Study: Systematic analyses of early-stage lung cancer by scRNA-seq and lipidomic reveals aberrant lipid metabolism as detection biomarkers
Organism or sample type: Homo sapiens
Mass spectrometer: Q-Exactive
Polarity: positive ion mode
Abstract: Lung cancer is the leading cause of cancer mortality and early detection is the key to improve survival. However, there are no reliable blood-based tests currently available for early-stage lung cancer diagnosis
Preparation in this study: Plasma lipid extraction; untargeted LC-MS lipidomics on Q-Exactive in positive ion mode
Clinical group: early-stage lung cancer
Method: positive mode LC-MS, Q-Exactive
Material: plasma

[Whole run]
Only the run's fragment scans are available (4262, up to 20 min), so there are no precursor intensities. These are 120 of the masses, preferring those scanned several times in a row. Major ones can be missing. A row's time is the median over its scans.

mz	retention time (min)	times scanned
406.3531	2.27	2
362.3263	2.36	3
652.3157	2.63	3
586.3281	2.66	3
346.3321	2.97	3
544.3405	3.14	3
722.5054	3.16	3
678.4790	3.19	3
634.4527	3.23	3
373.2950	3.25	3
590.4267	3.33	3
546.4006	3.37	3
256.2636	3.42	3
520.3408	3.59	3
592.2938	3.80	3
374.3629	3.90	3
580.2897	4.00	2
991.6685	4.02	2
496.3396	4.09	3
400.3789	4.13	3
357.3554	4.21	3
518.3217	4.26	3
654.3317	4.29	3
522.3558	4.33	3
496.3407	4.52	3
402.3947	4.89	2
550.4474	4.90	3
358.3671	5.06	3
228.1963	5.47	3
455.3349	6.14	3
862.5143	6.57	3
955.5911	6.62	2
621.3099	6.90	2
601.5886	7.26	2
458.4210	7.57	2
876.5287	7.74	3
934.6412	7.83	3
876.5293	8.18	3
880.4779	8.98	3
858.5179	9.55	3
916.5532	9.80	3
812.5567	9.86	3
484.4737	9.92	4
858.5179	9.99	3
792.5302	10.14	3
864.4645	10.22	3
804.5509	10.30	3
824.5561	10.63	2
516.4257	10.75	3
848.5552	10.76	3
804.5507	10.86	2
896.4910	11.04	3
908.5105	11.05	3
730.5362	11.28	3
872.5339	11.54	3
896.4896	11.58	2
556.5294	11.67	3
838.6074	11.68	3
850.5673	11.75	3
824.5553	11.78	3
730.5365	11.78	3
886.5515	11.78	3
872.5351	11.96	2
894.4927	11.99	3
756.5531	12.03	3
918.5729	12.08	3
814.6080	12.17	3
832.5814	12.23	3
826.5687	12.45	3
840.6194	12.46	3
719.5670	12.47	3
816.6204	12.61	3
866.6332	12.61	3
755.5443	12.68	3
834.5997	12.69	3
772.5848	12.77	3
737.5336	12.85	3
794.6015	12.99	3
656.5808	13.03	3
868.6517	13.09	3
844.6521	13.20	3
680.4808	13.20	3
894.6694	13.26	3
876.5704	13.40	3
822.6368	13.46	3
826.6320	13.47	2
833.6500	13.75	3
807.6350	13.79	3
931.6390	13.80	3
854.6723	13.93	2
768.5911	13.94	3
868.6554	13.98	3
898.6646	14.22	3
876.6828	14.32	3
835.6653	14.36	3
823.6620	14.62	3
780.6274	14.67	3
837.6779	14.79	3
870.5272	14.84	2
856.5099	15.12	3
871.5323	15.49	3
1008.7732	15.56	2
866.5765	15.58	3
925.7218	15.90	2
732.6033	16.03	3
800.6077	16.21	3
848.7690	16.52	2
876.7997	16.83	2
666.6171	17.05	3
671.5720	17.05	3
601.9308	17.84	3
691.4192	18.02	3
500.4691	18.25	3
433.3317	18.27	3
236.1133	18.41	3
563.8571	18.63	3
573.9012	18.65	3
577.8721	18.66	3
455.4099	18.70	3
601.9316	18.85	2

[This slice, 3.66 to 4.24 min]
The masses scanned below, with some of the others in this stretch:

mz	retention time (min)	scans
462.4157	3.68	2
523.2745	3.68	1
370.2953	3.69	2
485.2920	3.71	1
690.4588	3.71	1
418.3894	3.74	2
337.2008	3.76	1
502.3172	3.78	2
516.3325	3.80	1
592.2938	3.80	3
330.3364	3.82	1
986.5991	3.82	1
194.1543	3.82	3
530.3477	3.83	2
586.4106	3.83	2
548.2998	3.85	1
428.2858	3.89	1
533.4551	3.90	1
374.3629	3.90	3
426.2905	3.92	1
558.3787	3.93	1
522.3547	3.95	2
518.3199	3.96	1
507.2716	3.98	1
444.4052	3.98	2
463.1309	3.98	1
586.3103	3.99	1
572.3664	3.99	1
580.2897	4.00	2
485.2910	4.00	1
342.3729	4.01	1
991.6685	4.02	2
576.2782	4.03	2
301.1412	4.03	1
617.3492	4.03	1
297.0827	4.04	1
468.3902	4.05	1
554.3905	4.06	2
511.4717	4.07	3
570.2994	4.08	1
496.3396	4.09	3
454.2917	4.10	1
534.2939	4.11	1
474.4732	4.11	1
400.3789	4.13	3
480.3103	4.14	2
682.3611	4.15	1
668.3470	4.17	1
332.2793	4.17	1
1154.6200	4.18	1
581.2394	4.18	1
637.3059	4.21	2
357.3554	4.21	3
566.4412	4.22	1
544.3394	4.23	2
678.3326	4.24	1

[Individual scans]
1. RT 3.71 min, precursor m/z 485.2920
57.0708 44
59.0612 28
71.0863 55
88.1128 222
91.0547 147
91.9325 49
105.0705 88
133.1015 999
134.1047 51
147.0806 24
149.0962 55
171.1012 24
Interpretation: Likely CCCc1ccc(C2OC(C(O)CO)C3OC(c4ccc(CCC)cc4)OC(CCC)C3O2)cc1 (C29H40O6, [M+H]+).
Structure candidates for C29H40O6 [M+H]+, most likely first: CCCc1ccc(C2OC(C(O)CO)C3OC(c4ccc(CCC)cc4)OC(CCC)C3O2)cc1 (0.72) | not listed (0.28)
Annotated peaks: 57.0708: C4H9+ | 71.0863: C5H11+ | 91.0547: C7H7+ benzyl/tropylium | 105.0705: C8H9+ | 133.1015: C10H13+ | 149.0962: C10H13O+

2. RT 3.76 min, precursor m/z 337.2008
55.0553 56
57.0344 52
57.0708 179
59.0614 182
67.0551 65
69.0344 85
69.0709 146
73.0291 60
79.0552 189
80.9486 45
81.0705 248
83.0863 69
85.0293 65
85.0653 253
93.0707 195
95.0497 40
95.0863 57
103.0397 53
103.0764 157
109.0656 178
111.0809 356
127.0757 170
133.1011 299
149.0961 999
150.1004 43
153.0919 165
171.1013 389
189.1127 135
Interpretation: C19H29O5+; most likely C19H28O5 as [M+H]+. No structure assigned.
Annotated peaks: 55.0553: C4H7+ | 57.0344: C3H5O+ | 57.0708: C4H9+ | 67.0551: C5H7+ | 69.0344: C4H5O+ | 69.0709: C5H9+ | 73.0291: C3H5O2+ | 79.0552: C6H7+ | 81.0705: C6H9+ | 83.0863: C6H11+ | 85.0293: C4H5O2+ | 85.0653: C5H9O+ | 93.0707: C7H9+ | 95.0497: C6H7O+ | 95.0863: C7H11+ | 103.0397: C4H7O3+ | 103.0764: C5H11O2+ | 109.0656: C7H9O+ | 111.0809: C7H11O+ | 127.0757: C7H11O2+ | 133.1011: C10H13+ | 149.0961: C10H13O+ | 153.0919: C9H13O2+ | 171.1013: C9H15O3+ | 189.1127: C9H17O4+

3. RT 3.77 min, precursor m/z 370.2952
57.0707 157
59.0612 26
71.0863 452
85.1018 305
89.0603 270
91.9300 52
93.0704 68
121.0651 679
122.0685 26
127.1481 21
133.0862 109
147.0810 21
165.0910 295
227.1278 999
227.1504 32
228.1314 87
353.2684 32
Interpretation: C21H40NO4+; most likely C21H36O4 as [M+NH4]+. No structure assigned.
Annotated peaks: 57.0707: C4H9+ | 71.0863: C5H11+ | 85.1018: C6H13+ | 93.0704: C7H9+ | 121.0651: C8H9O+ | 165.0910: C10H13O2+ | 227.1278: C12H19O4+

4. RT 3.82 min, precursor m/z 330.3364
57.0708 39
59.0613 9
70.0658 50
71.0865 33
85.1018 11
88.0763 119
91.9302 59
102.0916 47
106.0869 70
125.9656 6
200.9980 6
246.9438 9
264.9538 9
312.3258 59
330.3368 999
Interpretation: Composition C20H44NO2+; not identified further.
Annotated peaks: 57.0708: C4H9+ | 71.0865: C5H11+ | 85.1018: C6H13+ | 312.3258: C20H42NO+ loss of H2O | 330.3368: C20H44NO2+ precursor

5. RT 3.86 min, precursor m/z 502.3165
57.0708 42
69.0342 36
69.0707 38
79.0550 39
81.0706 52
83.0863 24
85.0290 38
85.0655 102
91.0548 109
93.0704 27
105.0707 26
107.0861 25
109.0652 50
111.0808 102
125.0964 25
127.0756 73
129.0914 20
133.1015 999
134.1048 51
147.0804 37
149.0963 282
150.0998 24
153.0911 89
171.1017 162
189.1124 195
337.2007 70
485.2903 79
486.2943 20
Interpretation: Elutes with scan 1, and the two masses fit one molecule, C29H40O6, as [M+H]+ there and [M+NH4]+ here. C29H40O6, [M+NH4]+: CCCc1ccc(C2OC(C(O)CO)C3OC(c4ccc(CCC)cc4)OC(CCC)C3O2)cc1 or an isomer (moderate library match).
Annotated peaks: 79.0550: C6H7+ | 85.0655: C5H9O+ | 91.0548: C7H7+ | 105.0707: C8H9+ | 109.0652: C7H9O+ | 133.1015: C10H13+ | 147.0804: C10H11O+ | 149.0963: C10H13O+ | 153.0911: C9H13O2+ | 171.1017: C9H15O3+ | 189.1124: C9H17O4+ | 485.2903: C29H41O6+ loss of NH3

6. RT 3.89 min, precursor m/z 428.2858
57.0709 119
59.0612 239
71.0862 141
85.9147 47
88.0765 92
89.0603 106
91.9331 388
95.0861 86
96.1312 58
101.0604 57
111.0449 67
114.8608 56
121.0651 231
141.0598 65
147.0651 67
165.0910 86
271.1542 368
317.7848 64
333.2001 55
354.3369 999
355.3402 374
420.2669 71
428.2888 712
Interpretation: Low-mass fragments fit 95.0861 C7H11+, 89.0603 C4H9O2+, 88.0765 C4H10NO+, 71.0862 C5H11+, 59.0612 C2H7N2+, 57.0709 C4H9+.

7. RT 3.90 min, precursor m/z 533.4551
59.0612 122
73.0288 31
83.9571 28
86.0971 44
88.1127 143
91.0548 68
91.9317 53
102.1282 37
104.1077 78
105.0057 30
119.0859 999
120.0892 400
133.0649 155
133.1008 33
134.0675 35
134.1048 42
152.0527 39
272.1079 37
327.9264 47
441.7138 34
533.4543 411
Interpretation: C32H62NaO4+; most likely C32H62O4 as [M+Na]+. No structure assigned. This ion alone may not settle the call.
Annotated peaks: 91.0548: C7H7+ | 119.0859: C9H11+ | 133.0649: C9H9O+ | 533.4543: C32H62NaO4+ precursor

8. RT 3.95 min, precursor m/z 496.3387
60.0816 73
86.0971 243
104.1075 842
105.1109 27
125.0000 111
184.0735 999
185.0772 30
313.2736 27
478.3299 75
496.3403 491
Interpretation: Fragments are those of a lysophosphatidylcholine. Mass fits LPC 16:0, C24H50NO7P, as [M+H]+. The spectrum gives chain length, not branching or attachment site.
Annotated peaks: 60.0816: C3H10N+ | 86.0971: C5H12N+ | 104.1075: C5H14NO+ | 125.0000: C2H6O4P+ | 184.0735: C5H15NO4P+ | 478.3299: C24H49NO6P+ loss of H2O | 496.3403: C24H51NO7P+ precursor

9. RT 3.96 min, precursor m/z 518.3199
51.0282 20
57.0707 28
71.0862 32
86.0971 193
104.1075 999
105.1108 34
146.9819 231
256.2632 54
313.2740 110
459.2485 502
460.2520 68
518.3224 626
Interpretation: LPC 16:0, C24H50NO7P, [M+Na]+ (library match).
Annotated peaks: 57.0707: C4H9+ | 71.0862: C5H11+ | 86.0971: C5H12N+ | 104.1075: C5H14NO+ | 146.9819: C2H5NaO4P+ | 313.2740: C19H37O3+ | 459.2485: C21H41NaO7P+ loss of C3H9N | 518.3224: C24H50NNaO7P+ precursor

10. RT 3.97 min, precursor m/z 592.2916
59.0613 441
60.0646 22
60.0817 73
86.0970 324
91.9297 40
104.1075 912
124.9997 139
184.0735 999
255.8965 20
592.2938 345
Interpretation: Low-mass fragments fit 104.1075 C5H14NO+, 86.0970 C5H12N+, 60.0817 C3H10N+, 59.0613 C2H7N2+. Commonly read as 104.1075 (choline), though other structures fit.

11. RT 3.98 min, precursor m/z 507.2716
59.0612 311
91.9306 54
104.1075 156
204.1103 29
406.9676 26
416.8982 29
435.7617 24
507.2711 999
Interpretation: Tentative composition C29H40NaO6+. This ion alone may not settle the call.

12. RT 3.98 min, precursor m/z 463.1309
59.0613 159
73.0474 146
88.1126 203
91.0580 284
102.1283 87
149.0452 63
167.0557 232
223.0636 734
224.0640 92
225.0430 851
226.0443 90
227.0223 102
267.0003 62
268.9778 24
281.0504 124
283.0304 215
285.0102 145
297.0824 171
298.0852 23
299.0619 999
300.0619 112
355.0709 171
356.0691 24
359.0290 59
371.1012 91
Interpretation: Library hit: CC1CN(c2ccc(OC(F)(F)F)cc2)CC(C)N1S(=O)(=O)c1cccc2c1CC(C(=O)O)C2; C23H25F3N2O5S; [M+H-2H2O]+.
Annotated peaks: 91.0580: C4H11S+ | 359.0290: C17H9F2N2O3S+

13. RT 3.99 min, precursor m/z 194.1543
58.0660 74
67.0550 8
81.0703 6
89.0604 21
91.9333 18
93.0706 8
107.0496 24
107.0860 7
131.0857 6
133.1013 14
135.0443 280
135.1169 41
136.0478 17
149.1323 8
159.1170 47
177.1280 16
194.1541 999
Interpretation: C12H20NO+; most likely C12H19NO as [M+H]+. No structure assigned.

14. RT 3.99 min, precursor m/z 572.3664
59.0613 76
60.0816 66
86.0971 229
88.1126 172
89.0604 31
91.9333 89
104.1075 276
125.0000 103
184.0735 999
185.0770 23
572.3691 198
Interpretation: Composition C30H55NO7P+; not identified further.
Annotated peaks: 60.0816: C3H10N+ | 86.0971: C5H12N+ | 88.1126: C5H14N+ | 104.1075: C5H14NO+ | 125.0000: C2H6O4P+ | 184.0735: C5H15NO4P+ | 572.3691: C30H55NO7P+ precursor

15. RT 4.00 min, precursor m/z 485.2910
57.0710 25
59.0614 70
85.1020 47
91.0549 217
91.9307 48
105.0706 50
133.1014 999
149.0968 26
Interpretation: C29H40O6, [M+H]+: CCCc1ccc(C2OC(C(O)CO)C3OC(c4ccc(CCC)cc4)OC(CCC)C3O2)cc1 or an isomer (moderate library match).
Annotated peaks: 91.0549: C7H7+ | 105.0706: C8H9+ | 133.1014: C10H13+ | 149.0968: C10H13O+

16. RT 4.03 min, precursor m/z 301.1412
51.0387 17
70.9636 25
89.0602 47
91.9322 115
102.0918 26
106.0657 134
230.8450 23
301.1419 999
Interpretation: Low-mass fragments fit 106.0657 C7H8N+, 89.0602 C4H9O2+. Commonly read as 89.0602 (polyethylene glycol unit), though other structures fit.

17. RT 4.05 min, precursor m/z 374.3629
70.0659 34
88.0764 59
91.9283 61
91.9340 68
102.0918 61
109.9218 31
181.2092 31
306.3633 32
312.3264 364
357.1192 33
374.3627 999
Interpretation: Tentative composition C22H48NO3+.
Structure candidates for C22H47NO3 [M+H]+, most likely first: 2-[hexadecyl-[2-(2-hydroxyethoxy)ethyl]amino]ethanol, CCCCCCCCCCCCCCCCN(CCO)CCOCCO (0.46) | not listed (0.54)
Annotated peaks: 70.0659: C4H8N+ | 88.0764: C4H10NO+ | 102.0918: C5H12NO+ | 312.3264: C20H42NO+ loss of C2H6O2 | 374.3627: C22H48NO3+ precursor

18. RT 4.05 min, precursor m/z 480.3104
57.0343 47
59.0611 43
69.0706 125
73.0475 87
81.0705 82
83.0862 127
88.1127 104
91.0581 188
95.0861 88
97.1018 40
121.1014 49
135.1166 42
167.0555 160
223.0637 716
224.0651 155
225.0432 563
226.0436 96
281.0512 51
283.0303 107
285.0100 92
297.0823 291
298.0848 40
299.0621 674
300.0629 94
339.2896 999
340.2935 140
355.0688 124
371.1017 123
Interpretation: LPE 18:1, C23H46NO7P, [M+H]+; lysophosphatidylethanolamine by its class-specific fragments. Double-bond position and branching are not determined.
Annotated peaks: 57.0343: C3H5O+ | 69.0706: C5H9+ | 81.0705: C6H9+ | 83.0862: C6H11+ | 88.1127: C5H14N+ | 95.0861: C7H11+ | 97.1018: C7H13+ | 121.1014: C9H13+ | 135.1166: C10H15+ | 339.2896: C21H39O3+

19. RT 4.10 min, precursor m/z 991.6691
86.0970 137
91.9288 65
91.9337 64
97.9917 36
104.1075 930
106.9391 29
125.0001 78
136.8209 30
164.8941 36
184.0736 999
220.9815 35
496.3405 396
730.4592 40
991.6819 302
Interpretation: Appears at about the same time as scan 8, and the two masses fit one molecule, C24H50NO7P, as [M+H]+ there and [2M+H]+ here. The ion is then C48H101N2O14P2+.
Annotated peaks: 86.0970: C5H12N+ | 104.1075: C5H14NO+ | 125.0001: C2H6O4P+ | 184.0736: C5H15NO4P+ | 991.6819: C48H101N2O14P2+ precursor

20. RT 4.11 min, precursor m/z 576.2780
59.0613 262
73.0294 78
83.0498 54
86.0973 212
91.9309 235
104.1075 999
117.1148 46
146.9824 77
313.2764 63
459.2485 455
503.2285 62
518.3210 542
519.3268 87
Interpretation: Low-mass fragments fit 104.1075 C5H14NO+, 86.0973 C5H12N+, 73.0294 C3H5O2+, 59.0613 C2H7N2+. Commonly read as 104.1075 (choline), 86.0973 (leucine or isoleucine immonium), though other structures fit.

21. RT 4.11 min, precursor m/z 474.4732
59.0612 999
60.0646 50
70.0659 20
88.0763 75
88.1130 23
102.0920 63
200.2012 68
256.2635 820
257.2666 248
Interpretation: Low-mass fragments fit 88.0763 C4H10NO+, 59.0612 C2H7N2+.

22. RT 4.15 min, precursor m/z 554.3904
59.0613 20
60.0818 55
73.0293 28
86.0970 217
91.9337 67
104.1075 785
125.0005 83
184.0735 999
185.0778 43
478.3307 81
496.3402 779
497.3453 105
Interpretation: C26H57N3O7P+; most likely C26H53N2O7P as [M+NH4]+. No structure assigned.
Annotated peaks: 60.0818: C3H10N+ | 86.0970: C5H12N+ | 104.1075: C5H14NO+ | 125.0005: C2H6O4P+ | 478.3307: C24H49NO6P+ loss of C2H8N2O | 496.3402: C24H51NO7P+ loss of C2H6N2

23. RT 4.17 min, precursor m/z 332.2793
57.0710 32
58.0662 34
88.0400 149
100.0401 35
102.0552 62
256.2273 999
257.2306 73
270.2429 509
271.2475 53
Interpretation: C18H38NO4+; most likely C18H37NO4 as [M+H]+. No structure assigned. Likely class: Carboxylic acids and derivatives.
Annotated peaks: 88.0400: C3H6NO2+ | 102.0552: C4H8NO2+ | 256.2273: C15H30NO2+ loss of C3H8O2 | 270.2429: C16H32NO2+ loss of C2H6O2

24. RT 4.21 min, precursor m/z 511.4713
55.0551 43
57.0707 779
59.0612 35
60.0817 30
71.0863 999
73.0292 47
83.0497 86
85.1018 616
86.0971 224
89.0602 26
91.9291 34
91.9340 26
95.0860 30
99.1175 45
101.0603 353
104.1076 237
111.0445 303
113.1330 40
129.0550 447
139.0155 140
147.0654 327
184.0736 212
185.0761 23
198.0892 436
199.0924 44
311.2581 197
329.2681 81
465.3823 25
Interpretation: Low-mass fragments fit 104.1076 C5H14NO+, 86.0971 C5H12N+, 85.1018 C6H13+, 71.0863 C5H11+, 57.0707 C4H9+. Commonly read as 104.1076 (choline), though other structures fit.

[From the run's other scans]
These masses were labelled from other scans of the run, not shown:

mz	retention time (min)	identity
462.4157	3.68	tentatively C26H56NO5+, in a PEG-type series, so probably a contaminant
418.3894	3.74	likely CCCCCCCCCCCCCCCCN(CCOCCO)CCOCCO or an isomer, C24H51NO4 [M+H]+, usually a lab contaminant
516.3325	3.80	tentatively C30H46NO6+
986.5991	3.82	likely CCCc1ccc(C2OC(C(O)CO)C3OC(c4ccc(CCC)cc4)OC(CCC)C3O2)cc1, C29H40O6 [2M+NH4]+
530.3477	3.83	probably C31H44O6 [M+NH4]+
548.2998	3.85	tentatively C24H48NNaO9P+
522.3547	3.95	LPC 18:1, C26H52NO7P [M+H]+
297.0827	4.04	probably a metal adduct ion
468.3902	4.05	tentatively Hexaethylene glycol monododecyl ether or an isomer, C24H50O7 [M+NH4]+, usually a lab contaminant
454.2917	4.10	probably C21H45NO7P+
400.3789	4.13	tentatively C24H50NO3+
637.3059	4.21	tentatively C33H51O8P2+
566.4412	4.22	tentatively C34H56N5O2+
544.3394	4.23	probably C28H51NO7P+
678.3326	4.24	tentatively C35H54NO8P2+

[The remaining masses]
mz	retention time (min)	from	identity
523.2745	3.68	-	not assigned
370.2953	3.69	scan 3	probably C21H36O4 [M+NH4]+, in a PEG-type series, so probably a contaminant
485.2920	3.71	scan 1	likely CCCc1ccc(C2OC(C(O)CO)C3OC(c4ccc(CCC)cc4)OC(CCC)C3O2)cc1, C29H40O6 [M+H]+
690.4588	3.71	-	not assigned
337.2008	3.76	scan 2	probably C19H28O5 [M+H]+
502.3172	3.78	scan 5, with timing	probably [M+NH4]+ of the molecule that gives 485.2920 (C29H40O6)
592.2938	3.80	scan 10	not assigned
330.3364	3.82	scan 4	C20H44NO2+, in a PEG-type series, so probably a contaminant
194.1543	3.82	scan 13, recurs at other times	probably C12H19NO [M+H]+ (perhaps background, or a peak's tail)
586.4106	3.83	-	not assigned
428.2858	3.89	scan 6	not assigned
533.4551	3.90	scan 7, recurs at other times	probably C32H62O4 [M+Na]+ (perhaps background, or a peak's tail)
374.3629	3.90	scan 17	tentatively C22H48NO3+, in a PEG-type series, so probably a contaminant
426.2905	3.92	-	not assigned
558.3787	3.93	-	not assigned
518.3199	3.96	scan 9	putatively LPC 16:0, C24H50NO7P [M+Na]+
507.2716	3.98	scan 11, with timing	probably [M+Na]+ of the molecule that gives 485.2910 (C29H40O6)
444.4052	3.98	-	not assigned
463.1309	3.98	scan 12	putatively CC1CN(c2ccc(OC(F)(F)F)cc2)CC(C)N1S(=O)(=O)c1cccc2c1CC(C(=O)O)C2, C23H25F3N2O5S [M+H-2H2O]+
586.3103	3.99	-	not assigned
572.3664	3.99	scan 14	C30H55NO7P+
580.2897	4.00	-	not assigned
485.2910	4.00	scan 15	tentatively CCCc1ccc(C2OC(C(O)CO)C3OC(c4ccc(CCC)cc4)OC(CCC)C3O2)cc1 or an isomer, C29H40O6 [M+H]+
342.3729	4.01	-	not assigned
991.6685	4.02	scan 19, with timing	probably [2M+H]+ of the molecule that gives 496.3396 (LPC 16:0)
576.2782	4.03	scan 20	not assigned
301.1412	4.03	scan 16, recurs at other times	not assigned (perhaps background, or a peak's tail)
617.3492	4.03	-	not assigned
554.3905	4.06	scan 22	probably C26H53N2O7P [M+NH4]+
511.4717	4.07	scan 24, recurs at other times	not assigned (perhaps background, or a peak's tail)
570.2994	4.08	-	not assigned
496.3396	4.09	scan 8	LPC 16:0, C24H50NO7P [M+H]+
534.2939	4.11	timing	probably [M+K]+ of the molecule that gives 496.3396 (LPC 16:0)
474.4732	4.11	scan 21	not assigned
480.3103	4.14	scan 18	LPE 18:1, C23H46NO7P [M+H]+
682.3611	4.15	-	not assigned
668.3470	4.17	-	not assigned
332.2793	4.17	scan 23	probably C18H37NO4 [M+H]+
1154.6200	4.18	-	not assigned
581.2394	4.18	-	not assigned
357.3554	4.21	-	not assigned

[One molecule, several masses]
- At 3.71 min, 2 masses probably come from one molecule, likely CCCc1ccc(C2OC(C(O)CO)C3OC(c4ccc(CCC)cc4)OC(CCC)C3O2)cc1 (C29H40O6): 485.2920 [M+H]+ and 502.3172 [M+NH4]+.
- At 4.00 min, 2 masses probably come from one molecule, tentatively CCCc1ccc(C2OC(C(O)CO)C3OC(c4ccc(CCC)cc4)OC(CCC)C3O2)cc1 or an isomer (C29H40O6): 485.2910 [M+H]+ and 507.2716 [M+Na]+.
- At 4.09 min, 3 masses probably come from one molecule, LPC 16:0 (C24H50NO7P): 496.3396 [M+H]+, 534.2939 [M+K]+ and 991.6685 [2M+H]+.